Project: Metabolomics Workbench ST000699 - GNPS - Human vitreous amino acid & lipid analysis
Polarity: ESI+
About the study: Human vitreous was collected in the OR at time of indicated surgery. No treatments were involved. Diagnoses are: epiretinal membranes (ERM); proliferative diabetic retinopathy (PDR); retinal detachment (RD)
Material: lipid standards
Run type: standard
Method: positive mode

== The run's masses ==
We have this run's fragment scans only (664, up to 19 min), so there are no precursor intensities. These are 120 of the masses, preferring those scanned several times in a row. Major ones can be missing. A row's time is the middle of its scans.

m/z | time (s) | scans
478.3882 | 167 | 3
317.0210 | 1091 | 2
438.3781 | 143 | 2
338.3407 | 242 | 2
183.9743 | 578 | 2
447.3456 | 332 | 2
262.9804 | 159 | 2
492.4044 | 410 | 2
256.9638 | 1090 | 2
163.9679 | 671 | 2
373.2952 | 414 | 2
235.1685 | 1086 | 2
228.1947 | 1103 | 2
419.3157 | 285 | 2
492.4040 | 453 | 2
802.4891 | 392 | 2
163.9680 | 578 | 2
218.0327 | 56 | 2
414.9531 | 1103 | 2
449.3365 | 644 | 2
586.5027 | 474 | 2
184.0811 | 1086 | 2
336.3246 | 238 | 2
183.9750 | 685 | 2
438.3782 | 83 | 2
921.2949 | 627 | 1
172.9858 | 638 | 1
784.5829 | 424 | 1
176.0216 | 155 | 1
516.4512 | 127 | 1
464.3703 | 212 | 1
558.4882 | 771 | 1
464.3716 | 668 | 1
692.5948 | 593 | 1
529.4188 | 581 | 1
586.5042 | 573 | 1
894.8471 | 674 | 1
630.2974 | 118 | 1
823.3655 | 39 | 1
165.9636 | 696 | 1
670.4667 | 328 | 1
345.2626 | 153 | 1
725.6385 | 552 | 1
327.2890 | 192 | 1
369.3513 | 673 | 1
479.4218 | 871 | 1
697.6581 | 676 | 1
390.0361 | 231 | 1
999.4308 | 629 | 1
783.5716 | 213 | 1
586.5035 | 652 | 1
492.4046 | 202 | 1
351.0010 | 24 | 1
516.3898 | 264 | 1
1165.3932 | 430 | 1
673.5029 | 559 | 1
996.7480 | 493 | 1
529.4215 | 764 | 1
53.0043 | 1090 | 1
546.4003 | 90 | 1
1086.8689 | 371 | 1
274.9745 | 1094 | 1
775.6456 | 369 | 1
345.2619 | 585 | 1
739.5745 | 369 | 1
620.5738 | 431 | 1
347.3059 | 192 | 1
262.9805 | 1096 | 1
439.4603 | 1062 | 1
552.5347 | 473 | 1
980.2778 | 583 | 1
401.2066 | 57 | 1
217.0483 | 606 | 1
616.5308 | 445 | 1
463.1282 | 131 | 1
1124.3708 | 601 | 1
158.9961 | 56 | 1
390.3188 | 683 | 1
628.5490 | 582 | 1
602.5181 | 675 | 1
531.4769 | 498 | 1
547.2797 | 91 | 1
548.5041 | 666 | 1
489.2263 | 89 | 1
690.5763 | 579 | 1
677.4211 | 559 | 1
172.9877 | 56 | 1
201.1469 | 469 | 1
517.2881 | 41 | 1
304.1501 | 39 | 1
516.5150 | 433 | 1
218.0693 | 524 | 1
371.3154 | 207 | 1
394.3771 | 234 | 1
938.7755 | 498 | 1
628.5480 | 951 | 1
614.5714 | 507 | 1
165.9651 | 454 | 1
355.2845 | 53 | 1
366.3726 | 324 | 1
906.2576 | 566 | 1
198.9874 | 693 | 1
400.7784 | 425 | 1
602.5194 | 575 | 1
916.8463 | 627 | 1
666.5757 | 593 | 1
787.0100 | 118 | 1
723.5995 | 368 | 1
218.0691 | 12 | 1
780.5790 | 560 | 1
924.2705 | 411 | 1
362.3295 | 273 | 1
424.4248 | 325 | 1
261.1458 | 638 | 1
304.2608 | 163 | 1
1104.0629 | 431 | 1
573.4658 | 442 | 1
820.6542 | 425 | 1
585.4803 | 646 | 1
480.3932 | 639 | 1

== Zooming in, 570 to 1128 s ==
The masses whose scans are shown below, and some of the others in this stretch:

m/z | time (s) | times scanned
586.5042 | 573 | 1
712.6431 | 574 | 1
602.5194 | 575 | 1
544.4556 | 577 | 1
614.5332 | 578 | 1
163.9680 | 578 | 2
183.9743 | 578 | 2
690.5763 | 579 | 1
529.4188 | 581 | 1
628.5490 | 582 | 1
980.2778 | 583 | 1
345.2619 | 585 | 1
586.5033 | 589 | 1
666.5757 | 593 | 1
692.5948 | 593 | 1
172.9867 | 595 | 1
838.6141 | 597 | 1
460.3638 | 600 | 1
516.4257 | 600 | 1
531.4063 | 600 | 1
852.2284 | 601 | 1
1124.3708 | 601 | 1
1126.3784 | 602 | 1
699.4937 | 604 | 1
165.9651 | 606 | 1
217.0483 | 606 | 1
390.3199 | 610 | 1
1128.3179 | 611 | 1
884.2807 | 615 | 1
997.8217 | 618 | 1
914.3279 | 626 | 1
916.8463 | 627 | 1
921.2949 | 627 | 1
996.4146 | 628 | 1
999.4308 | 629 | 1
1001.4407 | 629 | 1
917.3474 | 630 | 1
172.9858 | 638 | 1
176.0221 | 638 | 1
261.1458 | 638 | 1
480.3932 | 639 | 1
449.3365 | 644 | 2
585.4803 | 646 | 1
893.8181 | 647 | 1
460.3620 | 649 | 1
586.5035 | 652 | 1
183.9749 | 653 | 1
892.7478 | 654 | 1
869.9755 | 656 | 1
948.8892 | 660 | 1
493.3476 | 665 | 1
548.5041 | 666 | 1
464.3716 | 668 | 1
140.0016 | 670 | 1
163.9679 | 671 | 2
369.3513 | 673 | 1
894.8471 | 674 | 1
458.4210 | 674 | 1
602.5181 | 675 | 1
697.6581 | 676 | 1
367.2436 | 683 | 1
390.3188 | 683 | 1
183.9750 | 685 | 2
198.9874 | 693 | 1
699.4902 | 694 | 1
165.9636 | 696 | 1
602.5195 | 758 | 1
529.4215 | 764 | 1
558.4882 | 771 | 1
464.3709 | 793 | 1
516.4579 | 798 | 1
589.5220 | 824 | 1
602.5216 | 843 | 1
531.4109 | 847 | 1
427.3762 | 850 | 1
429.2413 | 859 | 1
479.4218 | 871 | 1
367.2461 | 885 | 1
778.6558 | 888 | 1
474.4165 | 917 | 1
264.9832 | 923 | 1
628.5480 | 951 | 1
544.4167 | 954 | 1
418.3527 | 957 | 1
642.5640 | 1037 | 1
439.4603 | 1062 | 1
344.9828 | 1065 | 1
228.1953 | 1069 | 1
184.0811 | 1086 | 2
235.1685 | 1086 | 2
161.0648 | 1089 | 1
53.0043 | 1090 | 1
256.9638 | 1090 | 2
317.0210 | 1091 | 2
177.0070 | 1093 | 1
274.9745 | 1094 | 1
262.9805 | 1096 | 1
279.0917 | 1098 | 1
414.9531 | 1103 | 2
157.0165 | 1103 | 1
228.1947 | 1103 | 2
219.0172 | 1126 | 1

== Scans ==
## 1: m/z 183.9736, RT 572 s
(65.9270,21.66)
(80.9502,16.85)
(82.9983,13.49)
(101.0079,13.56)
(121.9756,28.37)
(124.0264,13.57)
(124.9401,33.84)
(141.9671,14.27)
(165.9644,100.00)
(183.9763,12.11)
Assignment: Reads as inorganic or metal-containing ion. Confidence 0.80.

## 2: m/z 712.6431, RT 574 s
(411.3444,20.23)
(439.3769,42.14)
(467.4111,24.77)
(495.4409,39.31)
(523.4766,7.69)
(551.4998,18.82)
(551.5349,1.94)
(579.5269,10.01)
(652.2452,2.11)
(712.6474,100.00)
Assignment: Composition C43H86NO6+; not identified further. Confidence 1.00.
Peak formulas, by exact mass:
- 712.6474 = precursor
- 551.4998 = C35H67O4+ loss of C8H19NO2
- 523.4766 = C33H63O4+ loss of C10H23NO2
- 495.4409 = C31H59O4+
- 467.4111 = C29H55O4+
- 439.3769 = C27H51O4+
- 411.3444 = C25H47O4+

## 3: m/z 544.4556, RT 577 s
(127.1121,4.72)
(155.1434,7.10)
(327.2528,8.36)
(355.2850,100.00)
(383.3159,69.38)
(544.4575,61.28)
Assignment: Likely formula C31H58O6 ([M+NH4]+, ion C31H62NO6+). Confidence 0.99. Class: Glycerolipids.
Peak formulas, by exact mass:
- 544.4575 = precursor
- 383.3159 = C23H43O4+ loss of C8H19NO2
- 355.2850 = C21H39O4+ loss of C10H23NO2
- 327.2528 = C19H35O4+
- 155.1434 = C10H19O+
- 127.1121 = C8H15O+

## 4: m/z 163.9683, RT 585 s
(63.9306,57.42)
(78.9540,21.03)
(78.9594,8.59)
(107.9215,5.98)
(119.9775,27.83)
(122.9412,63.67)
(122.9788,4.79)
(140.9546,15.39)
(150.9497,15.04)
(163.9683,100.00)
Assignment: Reads as inorganic or metal-containing ion. Confidence 0.80.

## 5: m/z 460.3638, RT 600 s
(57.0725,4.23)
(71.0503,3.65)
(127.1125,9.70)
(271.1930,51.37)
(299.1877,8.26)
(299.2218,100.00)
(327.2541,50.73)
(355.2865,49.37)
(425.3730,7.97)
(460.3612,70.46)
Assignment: Likely formula C25H46O6 ([M+NH4]+, ion C25H50NO6+). Confidence 0.99.
Peak formulas, by exact mass:
- 460.3612 = precursor
- 355.2865 = C21H39O4+ loss of C4H11NO2
- 327.2541 = C19H35O4+ loss of C6H15NO2
- 299.2218 = C17H31O4+ loss of C8H19NO2
- 271.1930 = C15H27O4+ loss of C10H23NO2
- 127.1125 = C8H15O+

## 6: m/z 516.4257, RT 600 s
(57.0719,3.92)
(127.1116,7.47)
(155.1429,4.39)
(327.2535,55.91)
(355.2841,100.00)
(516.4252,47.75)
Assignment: Likely formula C29H54O6 ([M+NH4]+, ion C29H58NO6+). Confidence 0.99.
Peak formulas, by exact mass:
- 516.4252 = precursor
- 355.2841 = C21H39O4+ loss of C8H19NO2
- 327.2535 = C19H35O4+ loss of C10H23NO2
- 155.1429 = C10H19O+
- 127.1116 = C8H15O+

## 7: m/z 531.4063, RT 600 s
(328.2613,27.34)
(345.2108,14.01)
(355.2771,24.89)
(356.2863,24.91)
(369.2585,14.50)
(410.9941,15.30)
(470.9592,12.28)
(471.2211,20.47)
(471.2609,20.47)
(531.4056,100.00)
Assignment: Ion formula probably C29H56NO7+. The selected precursor is its M+1 isotope peak.

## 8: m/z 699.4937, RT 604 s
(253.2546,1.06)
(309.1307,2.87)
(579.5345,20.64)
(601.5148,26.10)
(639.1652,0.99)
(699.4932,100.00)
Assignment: Likely formula C37H73O8P ([M+Na]+, ion C37H73NaO8P+). Confidence 0.99.
Peak formulas, by exact mass:
- 699.4932 = precursor
- 601.5148 = C37H70NaO4+ loss of H3PO4
- 579.5345 = C35H72NaO4+ loss of C2HO4P
- 253.2546 = C17H33O+

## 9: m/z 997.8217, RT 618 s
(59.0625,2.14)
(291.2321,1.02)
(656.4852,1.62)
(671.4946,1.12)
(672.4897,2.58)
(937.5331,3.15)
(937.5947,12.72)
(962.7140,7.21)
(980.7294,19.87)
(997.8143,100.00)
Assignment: Ion formula probably C61H109N2O8+. This ion alone may not settle the call.

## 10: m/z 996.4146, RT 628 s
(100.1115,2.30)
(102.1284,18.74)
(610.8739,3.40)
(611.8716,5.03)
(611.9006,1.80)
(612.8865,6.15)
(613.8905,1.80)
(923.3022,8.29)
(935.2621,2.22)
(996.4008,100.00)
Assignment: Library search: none. No confident formula. Small ions: 102.1284 C6H16N+, 100.1115 C6H14N+.

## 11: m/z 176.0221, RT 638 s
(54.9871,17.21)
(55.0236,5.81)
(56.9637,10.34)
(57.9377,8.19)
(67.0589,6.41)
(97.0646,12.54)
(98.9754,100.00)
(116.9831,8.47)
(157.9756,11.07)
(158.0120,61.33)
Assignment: Probably not a sample metabolite as such: calcium adduct ion, CaC4H10NO4+. Confidence 0.54.

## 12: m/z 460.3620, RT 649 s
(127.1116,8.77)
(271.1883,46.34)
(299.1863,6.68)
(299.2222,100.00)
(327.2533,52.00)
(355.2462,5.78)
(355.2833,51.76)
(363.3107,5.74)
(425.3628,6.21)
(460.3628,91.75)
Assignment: Likely formula C25H46O6 ([M+NH4]+, ion C25H50NO6+). Confidence 0.99.
Peak formulas, by exact mass:
- 460.3628 = precursor
- 363.3107 = C20H43O5+ loss of C5H7NO
- 355.2833 = C21H39O4+ loss of C4H11NO2
- 327.2533 = C19H35O4+ loss of C6H15NO2
- 299.2222 = C17H31O4+ loss of C8H19NO2
- 127.1116 = C8H15O+

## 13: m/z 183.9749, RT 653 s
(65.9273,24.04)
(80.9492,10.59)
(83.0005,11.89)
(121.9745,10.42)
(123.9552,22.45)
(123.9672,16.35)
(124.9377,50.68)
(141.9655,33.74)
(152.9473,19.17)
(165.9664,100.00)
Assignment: Reads as inorganic or metal-containing ion. Confidence 0.80.

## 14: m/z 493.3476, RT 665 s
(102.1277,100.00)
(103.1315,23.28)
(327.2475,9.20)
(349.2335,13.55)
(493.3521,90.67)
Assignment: Ion formula probably C27H50NaO6+. This ion alone may not settle the call.

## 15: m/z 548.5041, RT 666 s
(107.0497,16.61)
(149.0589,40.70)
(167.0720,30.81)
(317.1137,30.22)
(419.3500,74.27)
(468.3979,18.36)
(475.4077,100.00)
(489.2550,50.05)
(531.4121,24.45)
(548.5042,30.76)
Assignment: Composition C35H66NO3+; not identified further. This scan alone may not settle the call.

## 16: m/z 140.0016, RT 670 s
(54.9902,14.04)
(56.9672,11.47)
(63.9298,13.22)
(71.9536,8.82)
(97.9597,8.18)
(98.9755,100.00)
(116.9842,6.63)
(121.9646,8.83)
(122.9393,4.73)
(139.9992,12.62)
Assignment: Reads as inorganic or metal-containing ion. Confidence 0.80.

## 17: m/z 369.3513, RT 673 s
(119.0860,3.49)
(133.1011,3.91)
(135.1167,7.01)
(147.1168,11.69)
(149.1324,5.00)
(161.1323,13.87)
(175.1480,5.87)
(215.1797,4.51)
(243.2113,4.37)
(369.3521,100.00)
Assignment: Composition C27H45+; not identified further. Confidence 1.00. Class: Steroids and steroid derivatives.
Peak formulas, by exact mass:
- 369.3521 = precursor
- 243.2113 = C18H27+ loss of C9H18
- 215.1797 = C16H23+ loss of C11H22
- 175.1480 = C13H19+ loss of C14H26
- 161.1323 = C12H17+
- 149.1324 = C11H17+
- 147.1168 = C11H15+
- 135.1167 = C10H15+
- 133.1011 = C10H13+
- 119.0860 = C9H11+

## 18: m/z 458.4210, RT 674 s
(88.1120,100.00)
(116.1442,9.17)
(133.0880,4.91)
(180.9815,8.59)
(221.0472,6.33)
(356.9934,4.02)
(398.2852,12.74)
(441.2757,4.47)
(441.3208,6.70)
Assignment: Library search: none. Formula candidates: C27H56NO4+, score 0.54. Under C27H56NO4+: fragment formulas: 116.1442 C7H18N+, 88.1120 C5H14N+.

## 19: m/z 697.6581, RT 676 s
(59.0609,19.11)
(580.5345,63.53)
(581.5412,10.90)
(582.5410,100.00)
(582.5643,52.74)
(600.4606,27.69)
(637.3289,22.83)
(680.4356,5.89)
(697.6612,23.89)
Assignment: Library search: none. Formula candidates: C46H85N2O2+, score 0.25. Small ions: 59.0609 C2H7N2+.

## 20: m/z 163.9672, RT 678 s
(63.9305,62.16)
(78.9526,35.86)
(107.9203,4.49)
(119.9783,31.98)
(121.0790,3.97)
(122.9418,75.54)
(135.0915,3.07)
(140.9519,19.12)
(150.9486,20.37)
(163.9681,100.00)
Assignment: Reads as inorganic or metal-containing ion. Confidence 0.80.

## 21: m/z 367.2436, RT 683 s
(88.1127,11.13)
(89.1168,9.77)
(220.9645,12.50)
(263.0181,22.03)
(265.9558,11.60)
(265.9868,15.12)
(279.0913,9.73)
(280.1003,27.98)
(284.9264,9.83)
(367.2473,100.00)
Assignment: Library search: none. No confident formula. Small ions: 88.1127 C5H14N+.

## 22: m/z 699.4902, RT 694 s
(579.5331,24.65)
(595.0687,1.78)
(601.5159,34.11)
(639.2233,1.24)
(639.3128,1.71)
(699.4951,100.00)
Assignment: Likely formula C37H73O8P ([M+Na]+, ion C37H73NaO8P+). Confidence 0.99.
Peak formulas, by exact mass:
- 699.4951 = precursor
- 601.5159 = C37H70NaO4+ loss of H3PO4
- 579.5331 = C35H72NaO4+ loss of C2HO4P

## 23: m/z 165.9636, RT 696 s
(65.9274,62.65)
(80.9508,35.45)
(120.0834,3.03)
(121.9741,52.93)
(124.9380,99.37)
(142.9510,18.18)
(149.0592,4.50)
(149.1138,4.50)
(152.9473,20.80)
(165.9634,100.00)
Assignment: Reads as inorganic or metal-containing ion. Confidence 0.80.

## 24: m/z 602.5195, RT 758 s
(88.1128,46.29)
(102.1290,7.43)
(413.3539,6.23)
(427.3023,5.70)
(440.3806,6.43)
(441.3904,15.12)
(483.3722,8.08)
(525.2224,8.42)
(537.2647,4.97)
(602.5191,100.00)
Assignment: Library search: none. No confident formula. Small ions: 102.1290 C6H16N+, 88.1128 C5H14N+.

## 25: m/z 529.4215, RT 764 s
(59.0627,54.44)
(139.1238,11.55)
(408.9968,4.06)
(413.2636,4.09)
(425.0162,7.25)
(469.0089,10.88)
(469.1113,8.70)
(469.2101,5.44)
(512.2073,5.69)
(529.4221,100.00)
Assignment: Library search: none. No confident formula. Small ions: 139.1238 C8H15N2+.

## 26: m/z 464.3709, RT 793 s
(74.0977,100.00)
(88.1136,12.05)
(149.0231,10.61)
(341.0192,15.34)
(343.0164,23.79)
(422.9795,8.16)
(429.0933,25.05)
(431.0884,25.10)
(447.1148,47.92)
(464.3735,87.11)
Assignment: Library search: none. No confident formula. Small ions: 88.1136 C5H14N+, 74.0977 C4H12N+.

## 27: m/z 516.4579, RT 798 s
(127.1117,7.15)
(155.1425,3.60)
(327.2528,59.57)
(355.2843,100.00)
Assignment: Composition C30H62NO5+; not identified further. Much of the strong signal is not assigned to this ion.

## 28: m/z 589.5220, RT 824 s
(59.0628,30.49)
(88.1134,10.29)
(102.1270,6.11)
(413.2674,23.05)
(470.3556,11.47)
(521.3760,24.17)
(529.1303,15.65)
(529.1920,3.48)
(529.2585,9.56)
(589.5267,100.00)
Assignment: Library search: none. No confident formula. Small ions: 102.1270 C6H16N+, 88.1134 C5H14N+.

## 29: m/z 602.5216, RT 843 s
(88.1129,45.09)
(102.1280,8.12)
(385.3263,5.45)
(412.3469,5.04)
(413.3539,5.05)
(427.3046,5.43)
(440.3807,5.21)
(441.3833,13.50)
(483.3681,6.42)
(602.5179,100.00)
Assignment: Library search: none. No confident formula. Small ions: 102.1280 C6H16N+, 88.1129 C5H14N+.

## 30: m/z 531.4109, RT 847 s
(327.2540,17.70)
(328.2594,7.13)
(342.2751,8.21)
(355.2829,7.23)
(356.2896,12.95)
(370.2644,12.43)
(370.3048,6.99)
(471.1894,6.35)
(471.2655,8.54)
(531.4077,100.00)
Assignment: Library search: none. No confident formula.

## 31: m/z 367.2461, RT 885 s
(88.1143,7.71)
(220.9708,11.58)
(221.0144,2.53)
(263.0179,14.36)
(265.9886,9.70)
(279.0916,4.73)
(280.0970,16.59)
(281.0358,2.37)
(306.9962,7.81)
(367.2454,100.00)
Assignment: Ion formula probably C19H36NaO5+. This ion alone may not settle the call.

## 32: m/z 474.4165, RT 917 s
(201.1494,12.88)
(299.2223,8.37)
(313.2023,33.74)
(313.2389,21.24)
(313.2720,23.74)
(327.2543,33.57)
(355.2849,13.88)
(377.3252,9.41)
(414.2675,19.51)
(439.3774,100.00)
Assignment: Lipid: DG 8:0_16:0 (C27H52O5, [M+NH4]+). Branching and the place of the chain on the backbone are not determined.
Peak formulas, by exact mass:
- 439.3774 = C27H51O4+ loss of H2O + NH3
- 377.3252 = C21H45O5+ loss of C6H11N
- 313.2720 = C19H37O3+ loss of C8H19NO2
- 201.1494 = C11H21O3+

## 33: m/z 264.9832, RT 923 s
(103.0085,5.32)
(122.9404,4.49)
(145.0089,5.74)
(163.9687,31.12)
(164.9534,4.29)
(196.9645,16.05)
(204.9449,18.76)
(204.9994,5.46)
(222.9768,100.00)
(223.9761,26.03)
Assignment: Reads as inorganic or metal-containing ion. Confidence 0.80.

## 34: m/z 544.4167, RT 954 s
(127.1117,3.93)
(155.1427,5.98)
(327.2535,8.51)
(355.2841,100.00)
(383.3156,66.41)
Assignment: Ion formula probably C30H58NO7+.
Peak formulas, by exact mass:
- 383.3156 = C23H43O4+ loss of C7H15NO3
- 355.2841 = C21H39O4+ loss of C9H19NO3
- 327.2535 = C19H35O4+
- 155.1427 = C10H19O+

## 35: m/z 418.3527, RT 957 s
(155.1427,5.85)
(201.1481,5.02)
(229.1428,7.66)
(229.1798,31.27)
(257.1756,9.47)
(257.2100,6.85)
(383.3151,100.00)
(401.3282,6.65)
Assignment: Likely formula C23H44O5 ([M+NH4]+, ion C23H48NO5+). Confidence 0.99.
Peak formulas, by exact mass:
- 401.3282 = C23H45O5+ loss of NH3
- 383.3151 = C23H43O4+ loss of H2O + NH3
- 257.2100 = C15H29O3+ loss of C8H19NO2
- 229.1798 = C13H25O3+ loss of C10H23NO2
- 229.1428 = C12H21O4+
- 201.1481 = C11H21O3+
- 155.1427 = C10H19O+

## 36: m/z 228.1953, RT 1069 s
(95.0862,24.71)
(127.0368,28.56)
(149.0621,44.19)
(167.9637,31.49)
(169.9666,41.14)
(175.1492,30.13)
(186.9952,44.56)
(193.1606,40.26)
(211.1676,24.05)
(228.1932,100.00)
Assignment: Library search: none. No confident formula. Small ions: 95.0862 C7H11+.

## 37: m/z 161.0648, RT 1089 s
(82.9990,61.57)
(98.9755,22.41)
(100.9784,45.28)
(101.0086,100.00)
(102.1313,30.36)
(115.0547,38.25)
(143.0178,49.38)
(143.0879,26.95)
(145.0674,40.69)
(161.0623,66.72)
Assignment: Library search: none. No confident formula.

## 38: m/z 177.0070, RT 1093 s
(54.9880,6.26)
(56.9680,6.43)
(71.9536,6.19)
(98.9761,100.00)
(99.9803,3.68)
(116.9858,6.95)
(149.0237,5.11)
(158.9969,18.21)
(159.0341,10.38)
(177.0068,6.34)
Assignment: Reads as metal adduct ion. Confidence 0.59.

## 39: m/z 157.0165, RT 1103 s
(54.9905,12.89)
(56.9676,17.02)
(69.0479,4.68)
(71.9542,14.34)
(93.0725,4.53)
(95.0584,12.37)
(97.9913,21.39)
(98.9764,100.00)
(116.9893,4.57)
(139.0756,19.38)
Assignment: Reads as inorganic or metal-containing ion. Confidence 0.80.

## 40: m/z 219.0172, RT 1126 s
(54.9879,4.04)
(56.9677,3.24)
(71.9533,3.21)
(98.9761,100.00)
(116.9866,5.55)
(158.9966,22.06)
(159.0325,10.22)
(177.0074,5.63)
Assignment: Reads as metal adduct ion. Confidence 0.66.

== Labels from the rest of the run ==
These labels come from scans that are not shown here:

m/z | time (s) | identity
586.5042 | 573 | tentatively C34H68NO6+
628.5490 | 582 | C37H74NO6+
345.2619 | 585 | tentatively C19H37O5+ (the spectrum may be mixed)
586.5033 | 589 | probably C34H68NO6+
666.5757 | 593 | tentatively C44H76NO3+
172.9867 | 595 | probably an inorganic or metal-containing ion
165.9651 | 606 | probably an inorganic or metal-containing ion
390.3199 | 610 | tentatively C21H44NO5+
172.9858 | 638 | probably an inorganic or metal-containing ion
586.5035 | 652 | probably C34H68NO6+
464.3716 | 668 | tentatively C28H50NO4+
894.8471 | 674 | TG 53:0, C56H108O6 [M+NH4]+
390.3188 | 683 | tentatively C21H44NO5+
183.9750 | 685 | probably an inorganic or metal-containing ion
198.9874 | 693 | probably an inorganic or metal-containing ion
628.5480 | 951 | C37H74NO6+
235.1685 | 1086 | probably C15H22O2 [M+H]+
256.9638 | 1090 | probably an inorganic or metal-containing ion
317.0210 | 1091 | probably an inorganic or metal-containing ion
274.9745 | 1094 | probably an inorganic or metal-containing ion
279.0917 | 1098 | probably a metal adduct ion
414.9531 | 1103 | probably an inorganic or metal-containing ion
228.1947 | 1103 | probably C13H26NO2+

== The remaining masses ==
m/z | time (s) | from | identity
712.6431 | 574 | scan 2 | C43H86NO6+
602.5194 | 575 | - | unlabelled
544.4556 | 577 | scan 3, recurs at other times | probably C31H58O6 [M+NH4]+ (perhaps background, or a peak's tail)
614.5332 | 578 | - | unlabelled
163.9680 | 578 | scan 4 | probably an inorganic or metal-containing ion
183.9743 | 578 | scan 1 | probably an inorganic or metal-containing ion
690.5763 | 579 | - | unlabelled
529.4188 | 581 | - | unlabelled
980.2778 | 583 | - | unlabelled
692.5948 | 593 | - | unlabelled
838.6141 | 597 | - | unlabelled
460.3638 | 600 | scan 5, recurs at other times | probably C25H46O6 [M+NH4]+ (perhaps background, or a peak's tail)
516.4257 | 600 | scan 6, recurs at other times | probably C29H54O6 [M+NH4]+ (perhaps background, or a peak's tail)
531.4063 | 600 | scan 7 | perhaps an isotope peak of C29H56NO7+
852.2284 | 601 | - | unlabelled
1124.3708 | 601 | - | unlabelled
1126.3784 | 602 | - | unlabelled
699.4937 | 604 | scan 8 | probably C37H73O8P [M+Na]+
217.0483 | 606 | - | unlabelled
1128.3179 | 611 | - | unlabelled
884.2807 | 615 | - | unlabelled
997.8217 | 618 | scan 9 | tentatively C61H109N2O8+
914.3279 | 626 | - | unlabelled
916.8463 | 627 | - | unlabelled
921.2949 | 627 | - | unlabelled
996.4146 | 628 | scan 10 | unlabelled
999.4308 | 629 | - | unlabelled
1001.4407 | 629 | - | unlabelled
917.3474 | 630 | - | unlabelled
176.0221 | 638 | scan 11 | probably a calcium adduct ion
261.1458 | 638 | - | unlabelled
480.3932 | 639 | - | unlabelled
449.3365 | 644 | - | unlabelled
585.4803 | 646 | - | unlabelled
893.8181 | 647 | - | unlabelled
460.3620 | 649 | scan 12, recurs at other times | probably C25H46O6 [M+NH4]+ (perhaps background, or a peak's tail)
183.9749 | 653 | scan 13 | probably an inorganic or metal-containing ion
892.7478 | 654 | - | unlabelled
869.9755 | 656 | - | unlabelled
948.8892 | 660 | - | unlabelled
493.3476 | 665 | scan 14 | tentatively C27H50NaO6+
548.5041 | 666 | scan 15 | probably C35H66NO3+
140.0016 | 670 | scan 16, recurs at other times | probably an inorganic or metal-containing ion (perhaps background, or a peak's tail)
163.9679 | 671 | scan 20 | probably an inorganic or metal-containing ion
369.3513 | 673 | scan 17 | C27H45+
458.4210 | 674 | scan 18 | unlabelled
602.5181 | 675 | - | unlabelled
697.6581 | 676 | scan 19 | unlabelled
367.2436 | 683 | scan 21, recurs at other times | unlabelled (perhaps background, or a peak's tail)
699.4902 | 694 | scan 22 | probably C37H73O8P [M+Na]+
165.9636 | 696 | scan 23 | probably an inorganic or metal-containing ion
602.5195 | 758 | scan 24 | unlabelled
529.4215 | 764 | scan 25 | unlabelled
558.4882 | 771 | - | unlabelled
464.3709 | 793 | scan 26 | unlabelled
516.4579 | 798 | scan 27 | probably C30H62NO5+ (the spectrum may be mixed)
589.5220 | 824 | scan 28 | unlabelled
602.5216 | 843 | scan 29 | unlabelled
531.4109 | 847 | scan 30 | unlabelled
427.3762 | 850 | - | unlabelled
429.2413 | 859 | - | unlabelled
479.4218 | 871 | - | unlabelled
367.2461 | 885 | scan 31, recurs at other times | tentatively C19H36NaO5+ (perhaps background, or a peak's tail)
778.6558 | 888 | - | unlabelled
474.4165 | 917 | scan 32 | DG 8:0_16:0, C27H52O5 [M+NH4]+
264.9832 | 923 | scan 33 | probably an inorganic or metal-containing ion
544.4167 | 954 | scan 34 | tentatively C30H58NO7+
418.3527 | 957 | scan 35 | probably C23H44O5 [M+NH4]+
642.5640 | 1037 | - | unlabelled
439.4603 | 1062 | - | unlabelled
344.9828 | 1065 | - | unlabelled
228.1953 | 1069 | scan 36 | unlabelled
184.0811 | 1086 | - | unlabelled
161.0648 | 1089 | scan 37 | unlabelled
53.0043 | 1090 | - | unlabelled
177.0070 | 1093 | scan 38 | probably a metal adduct ion
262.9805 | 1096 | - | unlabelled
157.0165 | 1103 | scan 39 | probably an inorganic or metal-containing ion
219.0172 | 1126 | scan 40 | probably a metal adduct ion